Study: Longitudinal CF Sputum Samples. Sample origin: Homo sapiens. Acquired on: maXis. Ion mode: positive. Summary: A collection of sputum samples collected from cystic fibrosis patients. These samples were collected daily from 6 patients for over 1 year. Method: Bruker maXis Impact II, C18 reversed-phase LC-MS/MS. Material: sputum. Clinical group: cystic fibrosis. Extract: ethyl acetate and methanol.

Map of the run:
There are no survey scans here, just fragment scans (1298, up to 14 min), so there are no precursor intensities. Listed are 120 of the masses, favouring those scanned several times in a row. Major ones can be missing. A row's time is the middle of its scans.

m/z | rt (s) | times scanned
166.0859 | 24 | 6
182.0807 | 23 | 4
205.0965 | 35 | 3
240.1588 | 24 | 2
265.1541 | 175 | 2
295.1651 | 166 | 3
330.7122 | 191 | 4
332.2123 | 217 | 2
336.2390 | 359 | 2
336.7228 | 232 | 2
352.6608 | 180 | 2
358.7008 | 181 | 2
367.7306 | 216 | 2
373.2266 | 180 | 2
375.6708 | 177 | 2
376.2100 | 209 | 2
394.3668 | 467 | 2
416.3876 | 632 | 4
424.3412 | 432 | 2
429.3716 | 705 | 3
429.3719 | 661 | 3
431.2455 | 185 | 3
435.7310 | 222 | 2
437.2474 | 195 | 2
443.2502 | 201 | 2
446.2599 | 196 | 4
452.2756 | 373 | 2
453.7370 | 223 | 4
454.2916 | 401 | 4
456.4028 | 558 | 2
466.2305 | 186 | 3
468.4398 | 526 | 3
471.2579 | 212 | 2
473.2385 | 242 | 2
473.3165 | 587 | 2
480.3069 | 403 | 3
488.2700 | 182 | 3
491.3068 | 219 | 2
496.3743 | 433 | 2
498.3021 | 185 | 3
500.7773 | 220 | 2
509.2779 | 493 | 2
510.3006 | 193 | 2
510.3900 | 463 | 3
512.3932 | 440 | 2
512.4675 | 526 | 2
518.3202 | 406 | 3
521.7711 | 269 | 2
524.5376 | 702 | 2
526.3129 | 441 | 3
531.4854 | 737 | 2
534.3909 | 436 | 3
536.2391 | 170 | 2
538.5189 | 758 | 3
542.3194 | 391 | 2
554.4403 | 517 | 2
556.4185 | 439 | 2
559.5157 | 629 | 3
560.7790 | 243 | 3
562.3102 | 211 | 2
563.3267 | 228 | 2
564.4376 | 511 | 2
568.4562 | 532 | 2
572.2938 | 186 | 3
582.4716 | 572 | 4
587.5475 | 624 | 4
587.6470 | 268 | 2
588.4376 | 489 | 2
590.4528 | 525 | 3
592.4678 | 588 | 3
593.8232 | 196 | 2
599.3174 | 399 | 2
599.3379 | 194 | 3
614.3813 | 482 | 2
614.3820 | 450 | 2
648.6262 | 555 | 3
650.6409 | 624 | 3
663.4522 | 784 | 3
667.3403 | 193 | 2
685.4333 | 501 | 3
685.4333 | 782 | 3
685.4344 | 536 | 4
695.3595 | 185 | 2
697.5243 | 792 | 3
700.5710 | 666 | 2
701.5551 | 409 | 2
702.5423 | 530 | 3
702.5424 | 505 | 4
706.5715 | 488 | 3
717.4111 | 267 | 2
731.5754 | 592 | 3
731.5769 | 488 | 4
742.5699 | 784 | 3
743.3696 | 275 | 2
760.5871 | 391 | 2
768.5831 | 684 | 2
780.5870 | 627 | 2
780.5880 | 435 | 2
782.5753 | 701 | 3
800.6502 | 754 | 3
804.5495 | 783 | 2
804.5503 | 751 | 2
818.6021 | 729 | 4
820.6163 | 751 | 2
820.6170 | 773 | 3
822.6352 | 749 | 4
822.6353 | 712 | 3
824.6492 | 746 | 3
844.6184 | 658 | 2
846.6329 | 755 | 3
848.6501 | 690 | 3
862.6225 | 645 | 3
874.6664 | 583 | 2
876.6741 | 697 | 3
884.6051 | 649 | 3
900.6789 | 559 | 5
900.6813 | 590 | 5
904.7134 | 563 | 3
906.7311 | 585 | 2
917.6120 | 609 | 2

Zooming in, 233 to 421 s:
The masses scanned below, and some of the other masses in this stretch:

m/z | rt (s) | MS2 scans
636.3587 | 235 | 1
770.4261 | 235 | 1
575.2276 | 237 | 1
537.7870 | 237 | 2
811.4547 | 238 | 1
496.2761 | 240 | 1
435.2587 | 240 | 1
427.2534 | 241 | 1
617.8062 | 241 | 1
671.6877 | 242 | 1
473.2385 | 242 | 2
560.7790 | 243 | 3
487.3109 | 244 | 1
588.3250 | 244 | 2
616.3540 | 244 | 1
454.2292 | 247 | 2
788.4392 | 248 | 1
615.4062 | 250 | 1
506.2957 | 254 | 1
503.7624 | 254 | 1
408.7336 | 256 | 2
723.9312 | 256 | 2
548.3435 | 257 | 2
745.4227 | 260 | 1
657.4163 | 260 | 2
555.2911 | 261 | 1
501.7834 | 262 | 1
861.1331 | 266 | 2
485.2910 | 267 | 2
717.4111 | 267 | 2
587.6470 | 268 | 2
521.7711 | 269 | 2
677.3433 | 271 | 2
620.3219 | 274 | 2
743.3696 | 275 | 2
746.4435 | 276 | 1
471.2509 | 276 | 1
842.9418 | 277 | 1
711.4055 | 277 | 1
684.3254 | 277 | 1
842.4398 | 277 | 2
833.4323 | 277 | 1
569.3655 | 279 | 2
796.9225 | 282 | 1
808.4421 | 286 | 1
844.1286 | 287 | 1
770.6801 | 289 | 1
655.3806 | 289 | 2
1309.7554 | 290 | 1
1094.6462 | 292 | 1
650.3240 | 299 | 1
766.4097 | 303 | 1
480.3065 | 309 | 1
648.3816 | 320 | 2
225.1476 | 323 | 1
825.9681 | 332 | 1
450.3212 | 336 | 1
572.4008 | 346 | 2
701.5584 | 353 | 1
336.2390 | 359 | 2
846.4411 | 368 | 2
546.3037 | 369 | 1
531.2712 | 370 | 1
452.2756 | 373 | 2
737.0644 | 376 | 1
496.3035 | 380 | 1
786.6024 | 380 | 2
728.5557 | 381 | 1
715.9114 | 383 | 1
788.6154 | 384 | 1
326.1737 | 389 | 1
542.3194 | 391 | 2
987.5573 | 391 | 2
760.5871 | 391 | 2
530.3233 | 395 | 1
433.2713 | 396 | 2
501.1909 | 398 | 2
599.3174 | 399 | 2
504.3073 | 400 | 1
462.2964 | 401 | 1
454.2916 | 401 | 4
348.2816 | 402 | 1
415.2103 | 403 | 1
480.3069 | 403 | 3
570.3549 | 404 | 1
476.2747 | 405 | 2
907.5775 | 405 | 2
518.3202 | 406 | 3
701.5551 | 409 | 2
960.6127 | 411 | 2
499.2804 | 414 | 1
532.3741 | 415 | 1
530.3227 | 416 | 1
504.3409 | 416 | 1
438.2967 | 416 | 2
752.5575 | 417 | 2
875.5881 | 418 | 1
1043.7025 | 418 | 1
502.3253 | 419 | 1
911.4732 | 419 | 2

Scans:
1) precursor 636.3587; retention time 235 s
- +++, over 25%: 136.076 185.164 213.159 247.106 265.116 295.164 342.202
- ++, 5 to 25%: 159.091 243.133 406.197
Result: C31H50N5O9+; most likely C31H49N5O9 as [M+H]+. No structure assigned.
Annotated peaks: 136.076 C8H10NO+; 159.091 C10H11N2+; 185.164 C10H21N2O+; 213.159 C11H21N2O2+; 243.133 C11H19N2O4+; 247.106 C11H13N5O2+•; 265.116 C11H15N5O3+•; 295.164 C15H23N2O4+; 342.202 C16H28N3O5+; 406.197 C20H28N3O6+

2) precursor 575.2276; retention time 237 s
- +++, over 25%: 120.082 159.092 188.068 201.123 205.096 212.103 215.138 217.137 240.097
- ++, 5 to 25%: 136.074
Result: C26H35N6O7S+; most likely C26H34N6O7S as [M+H]+. No structure assigned. Likely class: Polypeptides.
Annotated peaks: 136.074 C6H8N4+•; 159.092 C10H11N2+; 201.123 C9H17N2O3+; 205.096 C11H13N2O2+; 212.103 C9H14N3O3+; 215.138 C10H19N2O3+; 217.137 C10H21N2OS+; 240.097 C10H14N3O4+
Possible structures for C26H34N6O7S [M+H]+ (probability): CSCCC(NC(=O)C(CCC(N)=O)NC(=O)C1CCC(=O)N1)C(=O)NC(Cc1c[nH]c2ccccc12)C(=O)O (in silico), p=22%; none of these, p=78%

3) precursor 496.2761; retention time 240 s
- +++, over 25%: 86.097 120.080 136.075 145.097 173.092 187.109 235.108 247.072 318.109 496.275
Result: Low-mass fragments fit 173.092 C7H13N2O3+, 145.097 C6H13N2O2+, 136.075 C8H10NO+, 120.080 C8H10N+. Possible markers: 136.075 (tyrosine immonium), 120.080 (phenylalanine immonium). Formula: undetermined. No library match.

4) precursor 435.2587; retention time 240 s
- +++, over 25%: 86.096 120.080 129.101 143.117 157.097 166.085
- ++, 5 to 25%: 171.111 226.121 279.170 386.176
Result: C22H35N4O5+; most likely C22H34N4O5 as [M+H]+. No structure assigned. Likely class: Polypeptides.
Annotated peaks: 86.096 C5H12N+; 120.080 C8H10N+; 129.101 C6H13N2O+; 143.117 C7H15N2O+; 157.097 C7H13N2O2+; 166.085 C9H12NO2+; 226.121 C15H16NO+; 279.170 C15H23N2O3+

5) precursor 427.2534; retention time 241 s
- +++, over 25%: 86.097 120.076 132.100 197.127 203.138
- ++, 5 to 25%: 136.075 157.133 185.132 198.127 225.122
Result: C20H35N4O6+; most likely C20H34N4O6 as [M+H]+. No structure assigned.
Annotated peaks: 86.097 C5H12N+; 120.076 C3H10N3O2+; 136.075 C8H10NO+; 157.133 C8H17N2O+; 185.132 C14H17+; 197.127 C10H17N2O2+; 198.127 C14H16N+; 203.138 C9H19N2O3+

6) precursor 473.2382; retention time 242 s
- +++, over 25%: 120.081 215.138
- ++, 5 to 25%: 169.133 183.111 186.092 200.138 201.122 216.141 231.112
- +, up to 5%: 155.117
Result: C24H33N4O6+; most likely C24H32N4O6 as [M+H]+. No structure assigned.
Annotated peaks: 120.081 C8H10N+; 155.117 C8H15N2O+; 169.133 C9H17N2O+; 186.092 C12H12NO+; 200.138 C9H18N3O2+; 201.122 C9H17N2O3+; 215.138 C10H19N2O3+; 231.112 C13H15N2O2+
Possible structures (probability): CC(C)C(NC(=O)C1CCCN1C(=O)C(Cc1ccccc1)NC(=O)C1CCC(=O)N1)C(=O)O as [M+H]+ (in silico), p=17%; CC(C)C(NC(=O)C1CCCN1C(=O)C(Cc1ccccc1)NC(=O)C(N)CCC(=O)O)C(=O)O as [M+H-H2O]+ (in silico), p=3%; none of these, p=80%

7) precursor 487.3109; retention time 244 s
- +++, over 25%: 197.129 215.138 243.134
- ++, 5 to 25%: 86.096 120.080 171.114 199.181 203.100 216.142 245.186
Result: C23H43N4O7+; most likely C23H42N4O7 as [M+H]+. No structure assigned.
Annotated peaks: 86.096 C5H12N+; 120.080 C8H10N+; 197.129 C10H17N2O2+; 215.138 C10H19N2O3+; 245.186 C12H25N2O3+

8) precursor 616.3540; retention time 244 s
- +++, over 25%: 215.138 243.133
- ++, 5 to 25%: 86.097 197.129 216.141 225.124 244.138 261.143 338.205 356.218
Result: C28H50N5O10+; most likely C28H49N5O10 as [M+H]+. No structure assigned.
Annotated peaks: 86.097 C5H12N+; 215.138 C10H19N2O3+; 243.133 C11H19N2O4+; 261.143 C11H21N2O5+; 338.205 C17H28N3O4+; 356.218 C19H32O6+•

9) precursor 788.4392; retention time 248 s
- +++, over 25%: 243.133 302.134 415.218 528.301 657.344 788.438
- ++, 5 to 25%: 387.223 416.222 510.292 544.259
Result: C35H62N7O13+; most likely C35H61N7O13 as [M+H]+. No structure assigned. Likely class: Carboxylic acids and derivatives.
Annotated peaks: 243.133 C11H19N2O4+; 302.134 C12H20N3O6+; 387.223 C17H31N4O6+; 510.292 C24H40N5O7+; 544.259 C23H38N5O10+; 657.344 C29H49N6O11+; 788.438 precursor

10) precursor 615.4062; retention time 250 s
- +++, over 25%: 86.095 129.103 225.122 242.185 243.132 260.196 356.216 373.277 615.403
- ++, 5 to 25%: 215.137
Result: C29H55N6O8+; most likely C29H54N6O8 as [M+H]+. No structure assigned.
Annotated peaks: 86.095 C5H12N+; 129.103 C6H13N2O+; 225.122 C11H17N2O3+; 242.185 C12H24N3O2+; 243.132 C9H17N5O3+•; 260.196 C12H26N3O3+; 615.403 precursor

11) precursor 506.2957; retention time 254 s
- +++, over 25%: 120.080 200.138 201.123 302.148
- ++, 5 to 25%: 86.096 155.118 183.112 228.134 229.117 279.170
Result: C25H40N5O6+; most likely C25H39N5O6 as [M+H]+. No structure assigned.
Annotated peaks: 86.096 C5H12N+; 120.080 C8H10N+; 155.118 C8H15N2O+; 183.112 C9H15N2O2+; 200.138 C9H18N3O2+; 201.123 C9H17N2O3+; 228.134 C10H18N3O3+; 229.117 C10H17N2O4+; 279.170 C15H23N2O3+

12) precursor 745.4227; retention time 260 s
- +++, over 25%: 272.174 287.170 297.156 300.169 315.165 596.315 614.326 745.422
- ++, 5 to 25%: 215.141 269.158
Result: C36H57N8O9+; most likely C36H56N8O9 as [M+H]+. No structure assigned.
Annotated peaks: 215.141 C13H17N3+•; 269.158 C11H25O7+; 272.174 C16H22N3O+; 287.170 C12H23N4O4+; 300.169 C17H22N3O2+; 596.315 C27H44N6O9+•; 614.326 C30H44N7O7+; 745.422 precursor

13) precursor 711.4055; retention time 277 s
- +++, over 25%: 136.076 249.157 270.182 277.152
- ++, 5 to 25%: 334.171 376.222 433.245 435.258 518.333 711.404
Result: C37H55N6O8+; most likely C37H54N6O8 as [M+H]+. No structure assigned. Likely class: Carboxylic acids and derivatives.
Annotated peaks: 136.076 C8H10NO+; 334.171 C12H24N5O6+; 376.222 C20H30N3O4+; 435.258 C22H35N4O5+; 518.333 C27H44N5O5+; 711.404 precursor

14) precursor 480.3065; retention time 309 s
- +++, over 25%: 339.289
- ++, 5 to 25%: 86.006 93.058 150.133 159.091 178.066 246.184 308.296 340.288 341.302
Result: lysophosphatidylethanolamine; LPE 18:1; C23H46NO7P; [M+H]+.
Annotated peaks: 246.184 C16H24NO+; 339.289 C21H39O3+

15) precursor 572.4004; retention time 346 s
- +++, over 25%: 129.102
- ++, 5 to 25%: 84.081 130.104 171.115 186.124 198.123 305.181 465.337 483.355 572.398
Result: C28H54N5O7+; most likely C28H53N5O7 as [M+H]+. No structure assigned. Likely class: Polypeptides.
Annotated peaks: 84.081 C5H10N+; 129.102 C6H13N2O+; 186.124 C8H16N3O2+; 198.123 C9H16N3O2+; 305.181 C12H25N4O5+; 572.398 precursor
Possible structures for C28H53N5O7 [M+H]+ (probability): CCCCCCCCCCCCCC(=O)NCC(=O)NC(CCCCN)C(=O)NC(CO)C(=O)NC(C)C(=O)O (in silico), p=12%; none of these, p=88%

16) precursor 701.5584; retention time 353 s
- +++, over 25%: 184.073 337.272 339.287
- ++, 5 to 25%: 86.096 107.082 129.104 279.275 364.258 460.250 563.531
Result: SM 34:2;O2, C39H77N2O6P, [M+H]+; sphingomyelin by its class-specific fragments.
Annotated peaks: 86.096 C5H12N+; 107.082 C3H11N2O2+; 337.272 C21H37O3+; 339.287 C21H39O3+

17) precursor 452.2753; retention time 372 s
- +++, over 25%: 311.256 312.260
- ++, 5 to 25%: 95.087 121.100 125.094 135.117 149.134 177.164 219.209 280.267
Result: Lipid: LPE 16:1 (C21H42NO7P, [M+H]+). The chain is known only by its carbons and double bonds.
Annotated peaks: 135.117 C10H15+; 177.164 C13H21+; 219.209 C16H27+

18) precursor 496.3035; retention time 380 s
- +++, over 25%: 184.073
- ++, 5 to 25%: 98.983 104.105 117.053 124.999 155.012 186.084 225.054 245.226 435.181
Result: A weak lead: PC 15:0, C23H46NO8P, [M+H]+. A better scan would help confirm this.
Annotated peaks: 117.053 C5H9O3+; 124.999 C2H6O4P+; 245.226 C18H29+

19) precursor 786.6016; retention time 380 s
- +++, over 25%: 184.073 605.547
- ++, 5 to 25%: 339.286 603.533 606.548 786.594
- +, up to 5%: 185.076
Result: Fragments are those of a phosphatidylcholine. Mass fits PC 36:2, C44H84NO8P, as [M+H]+. Only the total of carbons and double bonds is known.
Annotated peaks: 603.533 C39H71O4+; 605.547 C39H73O4+; 786.594 precursor

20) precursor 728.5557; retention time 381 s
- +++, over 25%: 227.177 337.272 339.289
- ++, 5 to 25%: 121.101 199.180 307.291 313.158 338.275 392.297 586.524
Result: Ion formula C41H79NO7P+; adduct and structure open.
Annotated peaks: 121.101 C9H13+; 337.272 C21H37O3+; 339.289 C21H39O3+

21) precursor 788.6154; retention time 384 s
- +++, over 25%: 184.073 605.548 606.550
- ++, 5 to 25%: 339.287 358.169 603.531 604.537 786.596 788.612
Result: [M+H]+ of PC 36:1, C44H86NO8P (rule-based lipid annotation).
Annotated peaks: 339.287 C21H39O3+; 603.531 C39H71O4+; 605.548 C39H73O4+; 788.612 precursor

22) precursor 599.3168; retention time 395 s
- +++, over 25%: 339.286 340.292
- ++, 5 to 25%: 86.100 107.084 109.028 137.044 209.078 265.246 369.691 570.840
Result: Best ion formula, uncertain: C27H52O12P+. A better scan would help confirm this.

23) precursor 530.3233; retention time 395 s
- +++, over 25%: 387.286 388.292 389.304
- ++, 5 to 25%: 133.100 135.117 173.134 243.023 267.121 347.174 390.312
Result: Fragments are those of a lysophosphatidylethanolamine. Mass fits LPE 22:4, C27H48NO7P, as [M+H]+. The chain is known only by its carbons and double bonds.
Annotated peaks: 133.100 C10H13+; 135.117 C10H15+; 389.304 C25H41O3+; 390.312 C21H45NO3P+

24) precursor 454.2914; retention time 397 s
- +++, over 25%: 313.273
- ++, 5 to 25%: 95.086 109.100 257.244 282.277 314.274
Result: LPE 16:0, C21H44NO7P, [M+H]+; lysophosphatidylethanolamine by its class-specific fragments. Branching and the place of the chain on the backbone are not determined.
Annotated peaks: 95.086 C7H11+; 109.100 C8H13+; 282.277 C18H36NO+; 313.273 C19H37O3+

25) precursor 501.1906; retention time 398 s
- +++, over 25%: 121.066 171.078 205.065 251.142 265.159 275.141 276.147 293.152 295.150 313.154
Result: Tentatively Fluticasone propionate, CCC(=O)OC1(C(=O)SCF)C(C)CC2C3CC(F)C4=CC(=O)C=CC4(C)C3(F)C(O)CC21C (C25H31F3O5S, [M+H]+). Likely class: Steroids and steroid derivatives.
Annotated peaks: 121.066 C5H10FO2+; 251.142 C18H19O+; 265.159 C16H22FO2+; 293.152 C20H21O2+
Possible structures for C25H31F3O5S [M+H]+ (probability): Fluticasone propionate, CCC(=O)OC1(C(=O)SCF)C(C)CC2C3CC(F)C4=CC(=O)C=CC4(C)C3(F)C(O)CC21C, p=64%; none of these, p=36%

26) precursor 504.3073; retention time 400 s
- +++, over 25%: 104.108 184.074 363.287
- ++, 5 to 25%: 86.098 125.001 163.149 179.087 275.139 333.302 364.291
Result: Ion formula C25H47NO7P+; adduct and structure open. Likely class: Glycerophospholipids. A better scan would help confirm this.
Annotated peaks: 275.139 C13H24O4P+; 363.287 C23H39O3+

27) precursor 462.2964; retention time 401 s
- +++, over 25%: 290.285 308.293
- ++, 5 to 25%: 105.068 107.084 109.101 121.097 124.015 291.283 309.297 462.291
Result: Ion formula C23H45NO6P+; adduct and structure open.

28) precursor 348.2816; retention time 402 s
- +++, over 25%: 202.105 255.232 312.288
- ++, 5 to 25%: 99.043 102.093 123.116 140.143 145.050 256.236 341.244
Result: Low-mass fragments fit 140.143 C9H18N+, 123.116 C9H15+. Formula: undetermined. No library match.

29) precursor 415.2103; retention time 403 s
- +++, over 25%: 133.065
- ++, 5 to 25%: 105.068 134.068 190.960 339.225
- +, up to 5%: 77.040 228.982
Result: Best ion formula, uncertain: C24H31O6+.
Annotated peaks: 133.065 C9H9O+

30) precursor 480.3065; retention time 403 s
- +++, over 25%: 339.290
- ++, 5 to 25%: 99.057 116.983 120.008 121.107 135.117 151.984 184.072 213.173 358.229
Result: Best ion formula, uncertain: C23H47NO7P+. Likely class: Glycerophospholipids.
Annotated peaks: 135.117 C10H15+; 339.290 C21H39O3+

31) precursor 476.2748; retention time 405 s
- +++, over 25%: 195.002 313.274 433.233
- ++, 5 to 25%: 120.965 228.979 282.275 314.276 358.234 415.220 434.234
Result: Comes out with scan 24, and the two masses fit one molecule, C21H44NO7P, as [M+H]+ there and [M+Na]+ here. That would make the ion C21H44NNaO7P+.

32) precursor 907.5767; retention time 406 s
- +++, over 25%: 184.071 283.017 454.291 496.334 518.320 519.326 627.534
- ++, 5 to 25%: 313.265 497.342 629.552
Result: Appears at about the same time as scan 24, and together they fit one molecule, C21H44NO7P, as [M+H]+ there and [2M+H]+ here. So this ion is probably C42H89N2O14P2+.
Annotated peaks: 454.291 C21H45NO7P+

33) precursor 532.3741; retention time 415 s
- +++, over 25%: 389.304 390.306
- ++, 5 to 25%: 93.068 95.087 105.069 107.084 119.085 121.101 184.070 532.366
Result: Best ion formula, uncertain: C28H55NO6P+. A better scan would help confirm this.
Annotated peaks: 105.069 C8H9+; 107.084 C8H11+; 119.085 C9H11+; 121.101 C9H13+; 389.304 C25H41O3+

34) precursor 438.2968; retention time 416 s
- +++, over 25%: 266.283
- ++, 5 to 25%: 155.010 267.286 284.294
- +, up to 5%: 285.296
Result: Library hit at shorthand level: LPE O-16:1 | C21H44NO6P | [M+H]+. The chain is known only by its carbons and double bonds. Belongs to ether lysophosphatidylethanolamine.
Annotated peaks: 155.010 C3H8O5P+; 266.283 C18H36N+; 284.294 C18H38NO+

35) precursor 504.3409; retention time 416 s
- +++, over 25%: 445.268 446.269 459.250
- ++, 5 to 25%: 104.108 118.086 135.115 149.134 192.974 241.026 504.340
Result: A weak lead: LPC O-16:0, C24H52NO6P, [M+Na]+.
Annotated peaks: 118.086 C5H12NO2+; 445.268 C21H43NaO6P+ (C3H9N lost); 504.340 precursor

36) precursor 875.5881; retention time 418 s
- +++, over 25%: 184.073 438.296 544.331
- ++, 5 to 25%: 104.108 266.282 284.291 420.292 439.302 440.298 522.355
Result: Elutes with scan 34, and together they fit one molecule, C21H44NO6P, as [M+H]+ there and [2M+H]+ here. That would make the ion C42H89N2O12P2+.
Annotated peaks: 438.296 C21H45NO6P+; 522.355 C26H53NO7P+

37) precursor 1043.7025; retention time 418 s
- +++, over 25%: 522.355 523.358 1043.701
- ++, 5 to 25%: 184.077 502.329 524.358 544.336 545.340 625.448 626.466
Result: Ion formula C52H105N2O14P2+; adduct and structure open. Some main peaks are unassigned, so the spectrum may be mixed.

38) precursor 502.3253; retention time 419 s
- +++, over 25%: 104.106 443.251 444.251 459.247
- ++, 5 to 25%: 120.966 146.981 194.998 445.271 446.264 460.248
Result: A weak lead: LPC O-16:1, C24H50NO6P, [M+Na]+.

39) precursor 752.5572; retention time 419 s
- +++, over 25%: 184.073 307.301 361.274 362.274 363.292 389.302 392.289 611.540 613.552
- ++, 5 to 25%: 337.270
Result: Ion formula C43H79NO7P+; adduct and structure open.

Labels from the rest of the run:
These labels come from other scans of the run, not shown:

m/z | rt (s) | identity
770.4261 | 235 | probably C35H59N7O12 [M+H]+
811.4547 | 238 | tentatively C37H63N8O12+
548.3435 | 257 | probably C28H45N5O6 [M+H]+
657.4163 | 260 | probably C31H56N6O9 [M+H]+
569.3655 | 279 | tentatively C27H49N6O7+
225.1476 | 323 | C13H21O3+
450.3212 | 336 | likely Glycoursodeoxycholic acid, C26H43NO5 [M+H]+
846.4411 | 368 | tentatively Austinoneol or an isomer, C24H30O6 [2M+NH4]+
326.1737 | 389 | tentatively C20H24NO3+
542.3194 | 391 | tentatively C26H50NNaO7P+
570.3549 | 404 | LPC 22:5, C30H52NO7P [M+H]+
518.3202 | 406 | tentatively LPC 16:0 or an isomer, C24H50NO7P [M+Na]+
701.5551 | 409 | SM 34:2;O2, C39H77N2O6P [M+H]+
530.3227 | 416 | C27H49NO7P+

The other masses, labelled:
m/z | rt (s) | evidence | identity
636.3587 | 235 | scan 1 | probably C31H49N5O9 [M+H]+
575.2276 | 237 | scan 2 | probably C26H34N6O7S [M+H]+
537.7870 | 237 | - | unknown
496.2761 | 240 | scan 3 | unknown
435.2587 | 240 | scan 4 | probably C22H34N4O5 [M+H]+
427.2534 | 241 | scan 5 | probably C20H34N4O6 [M+H]+
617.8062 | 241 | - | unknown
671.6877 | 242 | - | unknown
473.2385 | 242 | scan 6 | probably C24H32N4O6 [M+H]+
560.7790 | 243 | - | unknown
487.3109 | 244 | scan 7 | probably C23H42N4O7 [M+H]+
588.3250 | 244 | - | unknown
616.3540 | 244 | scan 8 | probably C28H49N5O10 [M+H]+
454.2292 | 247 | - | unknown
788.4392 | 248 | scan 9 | probably C35H61N7O13 [M+H]+
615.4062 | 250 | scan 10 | probably C29H54N6O8 [M+H]+
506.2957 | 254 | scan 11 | probably C25H39N5O6 [M+H]+
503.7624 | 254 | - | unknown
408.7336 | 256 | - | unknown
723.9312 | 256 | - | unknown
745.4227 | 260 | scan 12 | probably C36H56N8O9 [M+H]+
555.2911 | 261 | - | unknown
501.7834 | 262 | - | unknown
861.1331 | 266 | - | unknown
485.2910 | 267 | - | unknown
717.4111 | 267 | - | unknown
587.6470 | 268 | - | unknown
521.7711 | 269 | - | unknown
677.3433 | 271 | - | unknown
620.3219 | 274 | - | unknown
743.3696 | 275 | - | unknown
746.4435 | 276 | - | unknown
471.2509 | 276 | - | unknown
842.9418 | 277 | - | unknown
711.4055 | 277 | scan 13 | probably C37H54N6O8 [M+H]+
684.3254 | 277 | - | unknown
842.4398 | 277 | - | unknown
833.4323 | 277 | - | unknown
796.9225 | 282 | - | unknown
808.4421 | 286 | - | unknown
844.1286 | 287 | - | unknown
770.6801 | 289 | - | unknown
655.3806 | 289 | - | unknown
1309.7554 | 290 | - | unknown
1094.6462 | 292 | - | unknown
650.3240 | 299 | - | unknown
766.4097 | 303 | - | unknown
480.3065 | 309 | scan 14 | LPE 18:1, C23H46NO7P [M+H]+
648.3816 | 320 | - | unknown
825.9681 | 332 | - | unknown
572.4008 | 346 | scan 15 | probably C28H53N5O7 [M+H]+
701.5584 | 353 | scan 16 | SM 34:2;O2, C39H77N2O6P [M+H]+
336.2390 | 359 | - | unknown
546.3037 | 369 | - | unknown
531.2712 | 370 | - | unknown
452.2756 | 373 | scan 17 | LPE 16:1, C21H42NO7P [M+H]+
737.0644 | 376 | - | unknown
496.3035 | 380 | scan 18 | tentatively PC 15:0, C23H46NO8P [M+H]+
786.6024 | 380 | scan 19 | PC 36:2, C44H84NO8P [M+H]+
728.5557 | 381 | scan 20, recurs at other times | C41H79NO7P+ (perhaps background, or a peak's tail)
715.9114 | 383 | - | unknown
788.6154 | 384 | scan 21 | PC 36:1, C44H86NO8P [M+H]+
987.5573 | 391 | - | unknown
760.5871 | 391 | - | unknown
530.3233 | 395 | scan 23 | LPE 22:4, C27H48NO7P [M+H]+
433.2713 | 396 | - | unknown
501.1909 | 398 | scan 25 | tentatively Fluticasone propionate, C25H31F3O5S [M+H]+
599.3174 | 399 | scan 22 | tentatively C27H52O12P+
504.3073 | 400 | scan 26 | probably C25H47NO7P+
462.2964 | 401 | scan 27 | probably C23H45NO6P+
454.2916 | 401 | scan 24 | LPE 16:0, C21H44NO7P [M+H]+
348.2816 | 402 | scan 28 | unknown
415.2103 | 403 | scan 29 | tentatively C24H31O6+
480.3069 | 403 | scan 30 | tentatively C23H47NO7P+
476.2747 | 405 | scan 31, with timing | probably [M+Na]+ of the molecule that gives 454.2916 (LPE 16:0)
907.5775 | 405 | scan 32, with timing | probably [2M+H]+ of the molecule that gives 454.2916 (LPE 16:0)
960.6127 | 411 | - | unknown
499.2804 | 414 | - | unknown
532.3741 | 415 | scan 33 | tentatively C28H55NO6P+
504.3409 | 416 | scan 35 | tentatively LPC O-16:0, C24H52NO6P [M+Na]+
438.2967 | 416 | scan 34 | putatively LPE O-16:1, C21H44NO6P [M+H]+
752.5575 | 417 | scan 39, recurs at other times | probably C43H79NO7P+ (perhaps background, or a peak's tail)
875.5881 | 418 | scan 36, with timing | probably [2M+H]+ of the molecule that gives 438.2967 (putatively LPE O-16:1)
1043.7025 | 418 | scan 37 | probably C52H105N2O14P2+ (the spectrum may be mixed)
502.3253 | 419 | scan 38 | tentatively LPC O-16:1, C24H50NO6P [M+Na]+
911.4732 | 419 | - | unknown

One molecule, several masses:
- At 401 s, 3 masses probably come from one molecule, LPE 16:0 (C21H44NO7P): 454.2916 [M+H]+, 476.2747 [M+Na]+ and 907.5775 [2M+H]+.
- At 416 s, 2 masses probably come from one molecule, putatively LPE O-16:1 (C21H44NO6P): 438.2967 [M+H]+ and 875.5881 [2M+H]+.